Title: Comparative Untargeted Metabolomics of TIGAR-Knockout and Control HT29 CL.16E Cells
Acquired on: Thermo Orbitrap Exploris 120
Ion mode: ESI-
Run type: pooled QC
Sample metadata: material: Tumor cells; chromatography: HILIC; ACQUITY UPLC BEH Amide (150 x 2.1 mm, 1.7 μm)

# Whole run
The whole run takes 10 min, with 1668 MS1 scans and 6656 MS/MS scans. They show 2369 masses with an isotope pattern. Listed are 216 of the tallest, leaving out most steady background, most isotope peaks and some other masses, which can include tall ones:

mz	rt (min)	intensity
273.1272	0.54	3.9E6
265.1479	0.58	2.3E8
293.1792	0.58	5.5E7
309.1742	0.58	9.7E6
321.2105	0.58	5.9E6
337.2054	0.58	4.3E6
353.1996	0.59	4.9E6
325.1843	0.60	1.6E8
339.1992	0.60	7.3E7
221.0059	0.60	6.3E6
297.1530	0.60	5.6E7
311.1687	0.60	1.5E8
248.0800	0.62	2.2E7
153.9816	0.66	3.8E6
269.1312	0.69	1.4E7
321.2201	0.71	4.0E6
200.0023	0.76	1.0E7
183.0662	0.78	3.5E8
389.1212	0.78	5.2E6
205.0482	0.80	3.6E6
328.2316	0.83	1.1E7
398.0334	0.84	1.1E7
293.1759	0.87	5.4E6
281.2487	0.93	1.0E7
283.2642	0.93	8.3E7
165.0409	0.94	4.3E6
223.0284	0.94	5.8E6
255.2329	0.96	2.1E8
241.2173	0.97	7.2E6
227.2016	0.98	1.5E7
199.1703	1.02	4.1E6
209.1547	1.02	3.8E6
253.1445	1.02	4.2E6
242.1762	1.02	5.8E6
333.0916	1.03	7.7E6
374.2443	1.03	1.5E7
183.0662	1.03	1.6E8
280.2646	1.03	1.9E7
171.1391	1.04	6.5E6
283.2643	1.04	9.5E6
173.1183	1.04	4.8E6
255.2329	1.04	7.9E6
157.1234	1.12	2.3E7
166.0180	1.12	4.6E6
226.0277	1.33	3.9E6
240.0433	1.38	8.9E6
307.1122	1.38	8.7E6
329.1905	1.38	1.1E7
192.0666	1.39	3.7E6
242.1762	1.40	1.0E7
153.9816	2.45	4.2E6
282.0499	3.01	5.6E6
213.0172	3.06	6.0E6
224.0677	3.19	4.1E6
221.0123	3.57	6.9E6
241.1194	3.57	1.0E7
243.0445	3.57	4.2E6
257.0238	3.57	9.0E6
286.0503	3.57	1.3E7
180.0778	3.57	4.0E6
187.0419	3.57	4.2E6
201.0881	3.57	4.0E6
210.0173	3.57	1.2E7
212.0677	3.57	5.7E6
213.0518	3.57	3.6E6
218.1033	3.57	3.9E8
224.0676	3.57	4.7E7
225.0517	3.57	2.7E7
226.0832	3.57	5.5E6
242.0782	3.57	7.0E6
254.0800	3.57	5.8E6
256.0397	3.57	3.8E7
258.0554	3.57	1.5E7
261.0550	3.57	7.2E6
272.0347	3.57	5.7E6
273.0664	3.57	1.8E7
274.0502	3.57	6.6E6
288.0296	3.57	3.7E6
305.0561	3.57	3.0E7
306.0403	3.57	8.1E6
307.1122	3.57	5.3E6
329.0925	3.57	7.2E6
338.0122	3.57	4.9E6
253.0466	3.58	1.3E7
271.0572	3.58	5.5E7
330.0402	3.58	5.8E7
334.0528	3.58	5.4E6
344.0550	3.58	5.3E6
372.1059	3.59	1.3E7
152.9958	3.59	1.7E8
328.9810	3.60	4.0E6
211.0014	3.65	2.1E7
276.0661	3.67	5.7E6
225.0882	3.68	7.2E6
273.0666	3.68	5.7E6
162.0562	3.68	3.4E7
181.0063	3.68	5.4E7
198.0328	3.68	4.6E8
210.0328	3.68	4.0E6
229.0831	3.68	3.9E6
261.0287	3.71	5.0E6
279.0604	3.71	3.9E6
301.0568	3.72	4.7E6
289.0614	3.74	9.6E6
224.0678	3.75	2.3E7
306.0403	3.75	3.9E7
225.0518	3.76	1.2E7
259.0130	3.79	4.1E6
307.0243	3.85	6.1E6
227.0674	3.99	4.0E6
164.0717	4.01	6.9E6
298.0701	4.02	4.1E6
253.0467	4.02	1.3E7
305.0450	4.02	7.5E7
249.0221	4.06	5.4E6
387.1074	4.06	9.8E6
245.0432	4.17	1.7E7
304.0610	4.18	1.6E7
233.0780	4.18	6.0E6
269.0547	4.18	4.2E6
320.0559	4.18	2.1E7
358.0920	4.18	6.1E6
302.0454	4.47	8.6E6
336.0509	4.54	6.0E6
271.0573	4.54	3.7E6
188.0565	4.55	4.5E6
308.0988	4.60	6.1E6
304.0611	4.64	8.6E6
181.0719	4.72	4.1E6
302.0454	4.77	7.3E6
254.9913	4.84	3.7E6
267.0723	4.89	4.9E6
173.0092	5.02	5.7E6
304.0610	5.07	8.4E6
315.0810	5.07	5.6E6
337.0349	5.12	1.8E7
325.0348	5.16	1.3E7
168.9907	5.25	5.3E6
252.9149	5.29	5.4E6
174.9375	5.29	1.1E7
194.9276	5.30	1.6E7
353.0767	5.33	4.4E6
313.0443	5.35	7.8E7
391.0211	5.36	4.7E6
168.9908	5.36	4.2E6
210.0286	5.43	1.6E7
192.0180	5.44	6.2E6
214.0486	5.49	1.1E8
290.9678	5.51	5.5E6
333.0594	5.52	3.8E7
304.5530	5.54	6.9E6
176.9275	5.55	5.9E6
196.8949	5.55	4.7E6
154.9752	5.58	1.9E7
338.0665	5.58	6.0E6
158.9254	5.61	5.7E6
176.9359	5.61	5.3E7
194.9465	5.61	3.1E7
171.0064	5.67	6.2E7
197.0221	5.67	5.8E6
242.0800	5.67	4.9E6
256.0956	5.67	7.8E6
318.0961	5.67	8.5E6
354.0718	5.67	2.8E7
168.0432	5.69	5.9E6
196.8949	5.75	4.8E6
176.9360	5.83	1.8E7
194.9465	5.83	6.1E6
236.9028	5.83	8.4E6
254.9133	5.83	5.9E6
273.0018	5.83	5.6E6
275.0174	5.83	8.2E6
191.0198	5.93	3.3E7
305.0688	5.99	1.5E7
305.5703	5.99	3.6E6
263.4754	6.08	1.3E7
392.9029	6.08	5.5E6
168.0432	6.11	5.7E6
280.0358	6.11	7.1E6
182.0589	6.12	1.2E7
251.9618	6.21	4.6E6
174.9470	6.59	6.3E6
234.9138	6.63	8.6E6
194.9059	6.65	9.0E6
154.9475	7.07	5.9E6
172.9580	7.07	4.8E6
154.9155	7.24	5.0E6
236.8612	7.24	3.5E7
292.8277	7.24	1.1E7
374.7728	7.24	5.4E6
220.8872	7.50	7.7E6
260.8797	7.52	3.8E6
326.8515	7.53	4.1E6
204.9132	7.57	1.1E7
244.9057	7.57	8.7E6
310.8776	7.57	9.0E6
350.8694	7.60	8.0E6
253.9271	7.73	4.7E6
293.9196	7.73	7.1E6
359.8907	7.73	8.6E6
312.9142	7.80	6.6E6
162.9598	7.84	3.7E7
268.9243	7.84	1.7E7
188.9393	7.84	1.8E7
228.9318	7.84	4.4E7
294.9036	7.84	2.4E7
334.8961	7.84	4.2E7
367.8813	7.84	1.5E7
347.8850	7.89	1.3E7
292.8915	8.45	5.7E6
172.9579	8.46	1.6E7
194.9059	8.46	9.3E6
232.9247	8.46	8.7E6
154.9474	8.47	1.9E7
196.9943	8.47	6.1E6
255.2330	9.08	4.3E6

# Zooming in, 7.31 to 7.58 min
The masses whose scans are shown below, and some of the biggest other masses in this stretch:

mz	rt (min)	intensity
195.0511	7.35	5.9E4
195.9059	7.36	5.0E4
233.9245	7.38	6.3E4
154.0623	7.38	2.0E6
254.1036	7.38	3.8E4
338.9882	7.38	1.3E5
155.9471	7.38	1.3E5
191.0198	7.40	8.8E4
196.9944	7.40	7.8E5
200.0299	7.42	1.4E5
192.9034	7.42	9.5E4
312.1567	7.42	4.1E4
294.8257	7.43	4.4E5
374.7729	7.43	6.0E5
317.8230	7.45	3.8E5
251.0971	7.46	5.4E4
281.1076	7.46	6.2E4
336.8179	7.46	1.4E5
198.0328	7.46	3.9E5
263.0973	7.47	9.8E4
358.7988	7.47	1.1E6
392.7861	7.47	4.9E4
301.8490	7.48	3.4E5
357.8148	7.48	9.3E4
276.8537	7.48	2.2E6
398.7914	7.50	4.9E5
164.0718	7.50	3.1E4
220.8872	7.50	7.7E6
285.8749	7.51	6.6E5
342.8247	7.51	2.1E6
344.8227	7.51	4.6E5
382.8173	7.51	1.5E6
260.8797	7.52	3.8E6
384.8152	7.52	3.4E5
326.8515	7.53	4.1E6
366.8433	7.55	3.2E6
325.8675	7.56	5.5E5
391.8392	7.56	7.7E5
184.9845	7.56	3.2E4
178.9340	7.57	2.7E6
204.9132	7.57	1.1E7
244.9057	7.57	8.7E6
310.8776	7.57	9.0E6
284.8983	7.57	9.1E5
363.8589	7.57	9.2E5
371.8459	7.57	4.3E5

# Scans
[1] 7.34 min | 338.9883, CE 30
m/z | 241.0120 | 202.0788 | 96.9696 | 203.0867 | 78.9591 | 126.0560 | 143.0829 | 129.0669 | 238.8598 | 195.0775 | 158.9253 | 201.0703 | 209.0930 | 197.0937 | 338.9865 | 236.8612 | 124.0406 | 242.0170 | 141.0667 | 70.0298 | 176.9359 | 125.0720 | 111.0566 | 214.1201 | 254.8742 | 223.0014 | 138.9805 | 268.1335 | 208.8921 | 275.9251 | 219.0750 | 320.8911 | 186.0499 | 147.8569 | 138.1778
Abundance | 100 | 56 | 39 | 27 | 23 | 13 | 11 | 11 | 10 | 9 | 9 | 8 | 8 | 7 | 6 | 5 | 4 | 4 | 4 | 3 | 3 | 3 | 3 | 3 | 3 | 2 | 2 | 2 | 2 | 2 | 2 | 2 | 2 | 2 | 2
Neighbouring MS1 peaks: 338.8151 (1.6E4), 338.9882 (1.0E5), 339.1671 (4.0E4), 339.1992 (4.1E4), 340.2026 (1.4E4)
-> Ion formula probably C6H13O12P2-. This spectrum alone may not be enough to confirm it.
Peaks: m/z 78.9591 O3P-; m/z 96.9696 H2O4P-; m/z 241.0120 C6H10O8P- (loss of H3PO4); m/z 338.9865 C6H13O12P2- precursor

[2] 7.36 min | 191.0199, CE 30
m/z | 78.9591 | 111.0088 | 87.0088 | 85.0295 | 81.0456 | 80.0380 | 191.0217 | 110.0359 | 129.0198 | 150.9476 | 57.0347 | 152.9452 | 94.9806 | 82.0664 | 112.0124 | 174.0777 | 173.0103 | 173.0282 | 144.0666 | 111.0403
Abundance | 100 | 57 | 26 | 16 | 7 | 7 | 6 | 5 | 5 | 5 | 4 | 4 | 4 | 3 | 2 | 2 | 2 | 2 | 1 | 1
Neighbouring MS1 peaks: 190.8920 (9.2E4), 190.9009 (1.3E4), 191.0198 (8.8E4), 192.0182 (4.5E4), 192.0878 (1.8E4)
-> Ion formula C6H7O7-; adduct and structure open. Some main peaks are unassigned, so the spectrum may be mixed. The spectrum may be mixed.

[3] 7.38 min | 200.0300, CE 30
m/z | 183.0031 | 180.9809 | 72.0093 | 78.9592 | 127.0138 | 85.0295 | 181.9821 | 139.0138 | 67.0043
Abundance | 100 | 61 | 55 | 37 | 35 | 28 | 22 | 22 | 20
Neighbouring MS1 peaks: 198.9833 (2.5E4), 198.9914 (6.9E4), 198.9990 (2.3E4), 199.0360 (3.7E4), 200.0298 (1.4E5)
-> Losses from the precursor: NH3 to 183.0031. Small ions: 72.0093 C2H2NO2-.

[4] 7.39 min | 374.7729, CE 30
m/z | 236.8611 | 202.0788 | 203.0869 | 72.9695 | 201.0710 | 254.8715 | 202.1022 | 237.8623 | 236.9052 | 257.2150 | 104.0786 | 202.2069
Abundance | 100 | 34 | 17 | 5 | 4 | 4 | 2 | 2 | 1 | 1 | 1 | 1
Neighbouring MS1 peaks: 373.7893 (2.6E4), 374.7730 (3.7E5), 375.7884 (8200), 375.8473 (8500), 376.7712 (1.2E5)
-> Likely inorganic or metal-containing ion.

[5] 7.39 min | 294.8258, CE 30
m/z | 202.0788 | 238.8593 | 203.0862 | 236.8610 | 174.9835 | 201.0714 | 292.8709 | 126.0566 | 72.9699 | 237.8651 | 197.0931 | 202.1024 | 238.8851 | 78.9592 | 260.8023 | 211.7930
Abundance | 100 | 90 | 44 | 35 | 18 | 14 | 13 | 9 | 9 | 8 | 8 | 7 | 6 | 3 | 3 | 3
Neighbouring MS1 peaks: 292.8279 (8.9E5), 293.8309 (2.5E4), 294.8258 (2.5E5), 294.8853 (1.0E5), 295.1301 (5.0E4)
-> Likely inorganic or metal-containing ion.

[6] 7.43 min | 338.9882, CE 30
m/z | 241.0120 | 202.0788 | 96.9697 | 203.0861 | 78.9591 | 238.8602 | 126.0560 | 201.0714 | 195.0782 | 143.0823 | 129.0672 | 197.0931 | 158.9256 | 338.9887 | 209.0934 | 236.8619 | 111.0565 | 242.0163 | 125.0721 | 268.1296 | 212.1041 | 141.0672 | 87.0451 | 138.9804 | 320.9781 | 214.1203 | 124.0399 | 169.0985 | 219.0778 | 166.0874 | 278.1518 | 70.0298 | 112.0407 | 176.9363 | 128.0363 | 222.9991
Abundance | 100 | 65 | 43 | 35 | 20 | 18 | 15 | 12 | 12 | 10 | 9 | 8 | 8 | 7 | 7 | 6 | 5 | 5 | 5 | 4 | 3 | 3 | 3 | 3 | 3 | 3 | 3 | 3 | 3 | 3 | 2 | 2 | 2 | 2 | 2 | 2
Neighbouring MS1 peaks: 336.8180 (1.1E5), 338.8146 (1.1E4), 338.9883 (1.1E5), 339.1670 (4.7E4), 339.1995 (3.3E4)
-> Ion formula probably C6H13O12P2-. This spectrum alone may not be enough to confirm it.

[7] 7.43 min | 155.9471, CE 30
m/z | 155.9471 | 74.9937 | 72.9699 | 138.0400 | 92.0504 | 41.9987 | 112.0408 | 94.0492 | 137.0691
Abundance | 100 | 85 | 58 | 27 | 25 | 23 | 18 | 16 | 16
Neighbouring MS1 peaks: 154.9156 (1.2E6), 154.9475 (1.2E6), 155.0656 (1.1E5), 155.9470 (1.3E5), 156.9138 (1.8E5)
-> No confident match or formula.

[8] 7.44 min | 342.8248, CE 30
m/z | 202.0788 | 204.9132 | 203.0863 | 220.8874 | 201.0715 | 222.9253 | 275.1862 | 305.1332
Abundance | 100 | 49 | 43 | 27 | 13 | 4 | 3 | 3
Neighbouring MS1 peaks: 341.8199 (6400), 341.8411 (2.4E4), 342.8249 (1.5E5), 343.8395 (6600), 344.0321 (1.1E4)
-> Likely inorganic or metal-containing ion. A better scan would help confirm this.

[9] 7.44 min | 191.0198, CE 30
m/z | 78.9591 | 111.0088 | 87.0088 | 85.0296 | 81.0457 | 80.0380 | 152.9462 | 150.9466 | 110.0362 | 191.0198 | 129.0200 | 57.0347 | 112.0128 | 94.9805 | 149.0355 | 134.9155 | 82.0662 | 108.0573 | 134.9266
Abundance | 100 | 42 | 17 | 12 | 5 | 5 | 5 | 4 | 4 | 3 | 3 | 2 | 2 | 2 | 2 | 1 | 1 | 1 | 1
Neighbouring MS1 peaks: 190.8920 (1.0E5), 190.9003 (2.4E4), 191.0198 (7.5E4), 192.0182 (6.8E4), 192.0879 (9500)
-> Ion formula C6H7O7-; adduct and structure open. Some main peaks are unassigned, so the spectrum may be mixed. The spectrum may be mixed.

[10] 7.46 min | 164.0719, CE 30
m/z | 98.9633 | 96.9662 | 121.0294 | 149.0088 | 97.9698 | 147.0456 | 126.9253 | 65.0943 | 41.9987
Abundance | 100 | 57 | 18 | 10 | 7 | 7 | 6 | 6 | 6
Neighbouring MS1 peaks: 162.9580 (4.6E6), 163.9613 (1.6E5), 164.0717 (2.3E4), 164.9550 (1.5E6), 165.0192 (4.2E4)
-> Ion formula C9H10NO2-; adduct and structure open. The spectrum may be mixed.

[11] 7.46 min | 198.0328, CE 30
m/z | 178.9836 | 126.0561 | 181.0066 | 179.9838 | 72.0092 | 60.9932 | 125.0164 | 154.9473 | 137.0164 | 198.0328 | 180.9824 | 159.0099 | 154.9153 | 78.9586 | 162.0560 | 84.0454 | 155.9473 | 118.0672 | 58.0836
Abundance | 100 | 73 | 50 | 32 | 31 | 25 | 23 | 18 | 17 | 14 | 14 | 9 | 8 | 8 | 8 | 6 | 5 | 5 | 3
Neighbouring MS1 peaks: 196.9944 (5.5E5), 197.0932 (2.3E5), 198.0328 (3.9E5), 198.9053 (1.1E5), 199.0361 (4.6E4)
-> Ion formula C9H9ClNO2-; adduct and structure open. Likely class: Carboxylic acids and derivatives.
Peaks: m/z 72.0092 C2H2NO2-; m/z 78.9586 CClO2-; m/z 84.0454 C4H6NO-; m/z 125.0164 C7H6Cl- (loss of C2H3NO2); m/z 126.0561 C6H8NO2- (loss of C3HCl); m/z 137.0164 C8H6Cl- (loss of CH3NO2); m/z 162.0560 C9H8NO2- (loss of HCl); m/z 181.0066 C9H6ClO2- (loss of NH3); m/z 198.0328 C9H9ClNO2- precursor

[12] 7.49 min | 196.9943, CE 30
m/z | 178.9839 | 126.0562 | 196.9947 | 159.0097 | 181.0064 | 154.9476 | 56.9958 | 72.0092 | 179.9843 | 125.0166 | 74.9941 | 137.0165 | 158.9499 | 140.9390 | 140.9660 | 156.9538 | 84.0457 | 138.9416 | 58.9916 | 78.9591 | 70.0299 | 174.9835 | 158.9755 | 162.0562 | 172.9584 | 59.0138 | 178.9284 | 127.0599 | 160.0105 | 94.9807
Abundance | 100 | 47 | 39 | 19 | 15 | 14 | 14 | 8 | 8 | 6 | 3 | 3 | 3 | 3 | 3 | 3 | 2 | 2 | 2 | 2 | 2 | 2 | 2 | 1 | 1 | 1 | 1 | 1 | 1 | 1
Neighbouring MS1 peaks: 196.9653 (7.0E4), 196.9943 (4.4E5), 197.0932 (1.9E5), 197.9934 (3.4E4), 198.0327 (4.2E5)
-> Losses from the precursor: H2O to 178.9839, C3H6 to 154.9476.

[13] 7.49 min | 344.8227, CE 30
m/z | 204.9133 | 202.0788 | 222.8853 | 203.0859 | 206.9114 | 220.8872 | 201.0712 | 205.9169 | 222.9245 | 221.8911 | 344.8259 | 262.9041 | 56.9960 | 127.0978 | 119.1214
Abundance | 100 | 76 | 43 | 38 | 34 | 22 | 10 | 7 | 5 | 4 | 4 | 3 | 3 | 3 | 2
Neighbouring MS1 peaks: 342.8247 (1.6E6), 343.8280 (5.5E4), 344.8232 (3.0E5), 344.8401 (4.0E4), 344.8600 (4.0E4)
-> Likely inorganic or metal-containing ion.

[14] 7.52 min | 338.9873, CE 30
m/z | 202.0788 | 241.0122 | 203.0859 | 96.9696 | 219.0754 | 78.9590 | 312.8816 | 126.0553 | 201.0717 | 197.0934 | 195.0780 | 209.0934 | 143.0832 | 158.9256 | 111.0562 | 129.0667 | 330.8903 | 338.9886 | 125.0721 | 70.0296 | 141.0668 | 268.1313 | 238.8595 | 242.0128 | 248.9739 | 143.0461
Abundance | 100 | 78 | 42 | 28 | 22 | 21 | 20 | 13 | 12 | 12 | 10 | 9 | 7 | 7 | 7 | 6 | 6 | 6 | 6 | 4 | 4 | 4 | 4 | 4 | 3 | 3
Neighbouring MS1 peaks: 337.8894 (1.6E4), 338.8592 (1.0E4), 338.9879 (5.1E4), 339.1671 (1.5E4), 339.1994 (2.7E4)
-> Small ions: 129.0667 C5H9N2O2-, 125.0721 C6H9N2O-, 111.0562 C5H7N2O-. The spectrum may be mixed.

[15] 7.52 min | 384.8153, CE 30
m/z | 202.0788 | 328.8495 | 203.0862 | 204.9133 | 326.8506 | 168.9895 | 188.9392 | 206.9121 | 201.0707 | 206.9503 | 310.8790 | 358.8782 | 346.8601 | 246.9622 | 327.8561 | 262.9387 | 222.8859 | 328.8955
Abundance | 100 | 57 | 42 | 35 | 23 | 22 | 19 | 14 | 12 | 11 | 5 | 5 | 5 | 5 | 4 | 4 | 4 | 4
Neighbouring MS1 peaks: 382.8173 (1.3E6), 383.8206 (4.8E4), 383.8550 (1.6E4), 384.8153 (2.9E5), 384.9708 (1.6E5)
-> Likely inorganic or metal-containing ion.

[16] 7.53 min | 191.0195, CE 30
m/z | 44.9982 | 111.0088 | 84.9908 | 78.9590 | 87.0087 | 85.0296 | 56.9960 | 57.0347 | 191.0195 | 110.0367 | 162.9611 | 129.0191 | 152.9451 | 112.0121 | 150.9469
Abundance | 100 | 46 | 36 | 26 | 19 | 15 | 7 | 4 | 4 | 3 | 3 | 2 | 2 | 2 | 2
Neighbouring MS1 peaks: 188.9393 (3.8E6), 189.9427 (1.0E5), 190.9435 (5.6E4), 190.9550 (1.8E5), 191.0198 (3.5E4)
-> Tentatively Citric acid, O=C(O)CC(O)(CC(=O)O)C(=O)O (C6H8O7, [M-H]-). Likely class: Carboxylic acids and derivatives. The spectrum may be mixed.
Possible structures for C6H8O7 [M-H]- (probability): Citric acid, O=C(O)CC(O)(CC(=O)O)C(=O)O (68%); 2-(formyloxymethyl)-2-hydroxybutanedioic acid, O=COCC(O)(CC(=O)O)C(=O)O (8%); 2-(dioxiran-3-ylmethyl)-2-hydroxybutanedioic acid, O=C(O)CC(O)(CC1OO1)C(=O)O (4%); not listed (20%)
Peaks: m/z 44.9982 CHO2-; m/z 85.0296 C4H5O2-; m/z 87.0087 C3H3O3-; m/z 111.0088 C5H3O3- (loss of CH4O4); m/z 191.0195 C6H7O7- precursor

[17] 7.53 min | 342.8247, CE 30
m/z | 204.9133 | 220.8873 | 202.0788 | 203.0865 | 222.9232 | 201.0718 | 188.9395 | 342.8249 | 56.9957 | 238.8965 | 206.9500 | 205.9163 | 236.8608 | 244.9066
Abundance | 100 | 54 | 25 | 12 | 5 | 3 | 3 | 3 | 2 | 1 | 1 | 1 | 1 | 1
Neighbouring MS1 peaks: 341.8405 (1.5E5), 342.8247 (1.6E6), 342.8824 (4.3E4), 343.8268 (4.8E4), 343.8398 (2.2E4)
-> Likely inorganic or metal-containing ion.

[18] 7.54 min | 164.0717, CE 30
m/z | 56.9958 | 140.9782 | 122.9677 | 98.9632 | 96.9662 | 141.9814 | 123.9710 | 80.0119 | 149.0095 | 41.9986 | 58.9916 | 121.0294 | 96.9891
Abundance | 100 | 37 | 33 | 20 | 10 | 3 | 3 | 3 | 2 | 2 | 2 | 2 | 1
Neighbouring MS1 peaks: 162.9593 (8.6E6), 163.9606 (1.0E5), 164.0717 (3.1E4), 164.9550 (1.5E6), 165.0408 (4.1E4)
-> Ion formula C9H10NO2-; adduct and structure open. A better scan would help confirm this. Some main peaks are unassigned, so the spectrum may be mixed. The spectrum may be mixed.

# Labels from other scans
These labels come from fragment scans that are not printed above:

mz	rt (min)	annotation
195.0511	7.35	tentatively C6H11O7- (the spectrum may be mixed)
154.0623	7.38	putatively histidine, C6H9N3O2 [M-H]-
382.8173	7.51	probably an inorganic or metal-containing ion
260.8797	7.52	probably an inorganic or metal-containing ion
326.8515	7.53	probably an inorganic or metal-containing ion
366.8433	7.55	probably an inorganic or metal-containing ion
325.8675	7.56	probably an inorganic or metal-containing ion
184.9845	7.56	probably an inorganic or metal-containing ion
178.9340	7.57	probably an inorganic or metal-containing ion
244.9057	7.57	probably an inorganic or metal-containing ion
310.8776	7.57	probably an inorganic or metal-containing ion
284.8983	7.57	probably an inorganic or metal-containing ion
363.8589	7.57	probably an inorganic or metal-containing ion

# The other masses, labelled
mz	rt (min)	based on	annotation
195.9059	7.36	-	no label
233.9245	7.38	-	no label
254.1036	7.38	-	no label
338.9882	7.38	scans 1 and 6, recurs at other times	tentatively C6H13O12P2- (perhaps background, or a peak's tail)
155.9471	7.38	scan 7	no label
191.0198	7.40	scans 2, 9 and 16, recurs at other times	tentatively Citric acid, C6H8O7 [M-H]- (the spectrum may be mixed) (perhaps background, or a peak's tail)
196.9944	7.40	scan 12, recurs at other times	no label (perhaps background, or a peak's tail)
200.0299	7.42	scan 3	no label
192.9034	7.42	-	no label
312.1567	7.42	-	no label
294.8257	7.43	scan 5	probably an inorganic or metal-containing ion
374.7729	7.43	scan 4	probably an inorganic or metal-containing ion
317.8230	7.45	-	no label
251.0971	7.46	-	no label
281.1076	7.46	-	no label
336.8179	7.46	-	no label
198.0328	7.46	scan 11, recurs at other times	C9H9ClNO2- (perhaps background, or a peak's tail)
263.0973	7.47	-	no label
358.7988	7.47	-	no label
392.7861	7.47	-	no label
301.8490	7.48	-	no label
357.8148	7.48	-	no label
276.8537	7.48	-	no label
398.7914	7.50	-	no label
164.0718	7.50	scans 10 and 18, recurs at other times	probably C9H10NO2- (the spectrum may be mixed) (perhaps background, or a peak's tail)
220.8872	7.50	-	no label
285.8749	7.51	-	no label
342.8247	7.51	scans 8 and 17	probably an inorganic or metal-containing ion
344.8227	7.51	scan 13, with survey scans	probably an isotope peak of 342.8247
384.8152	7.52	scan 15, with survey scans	probably an isotope peak of 382.8173
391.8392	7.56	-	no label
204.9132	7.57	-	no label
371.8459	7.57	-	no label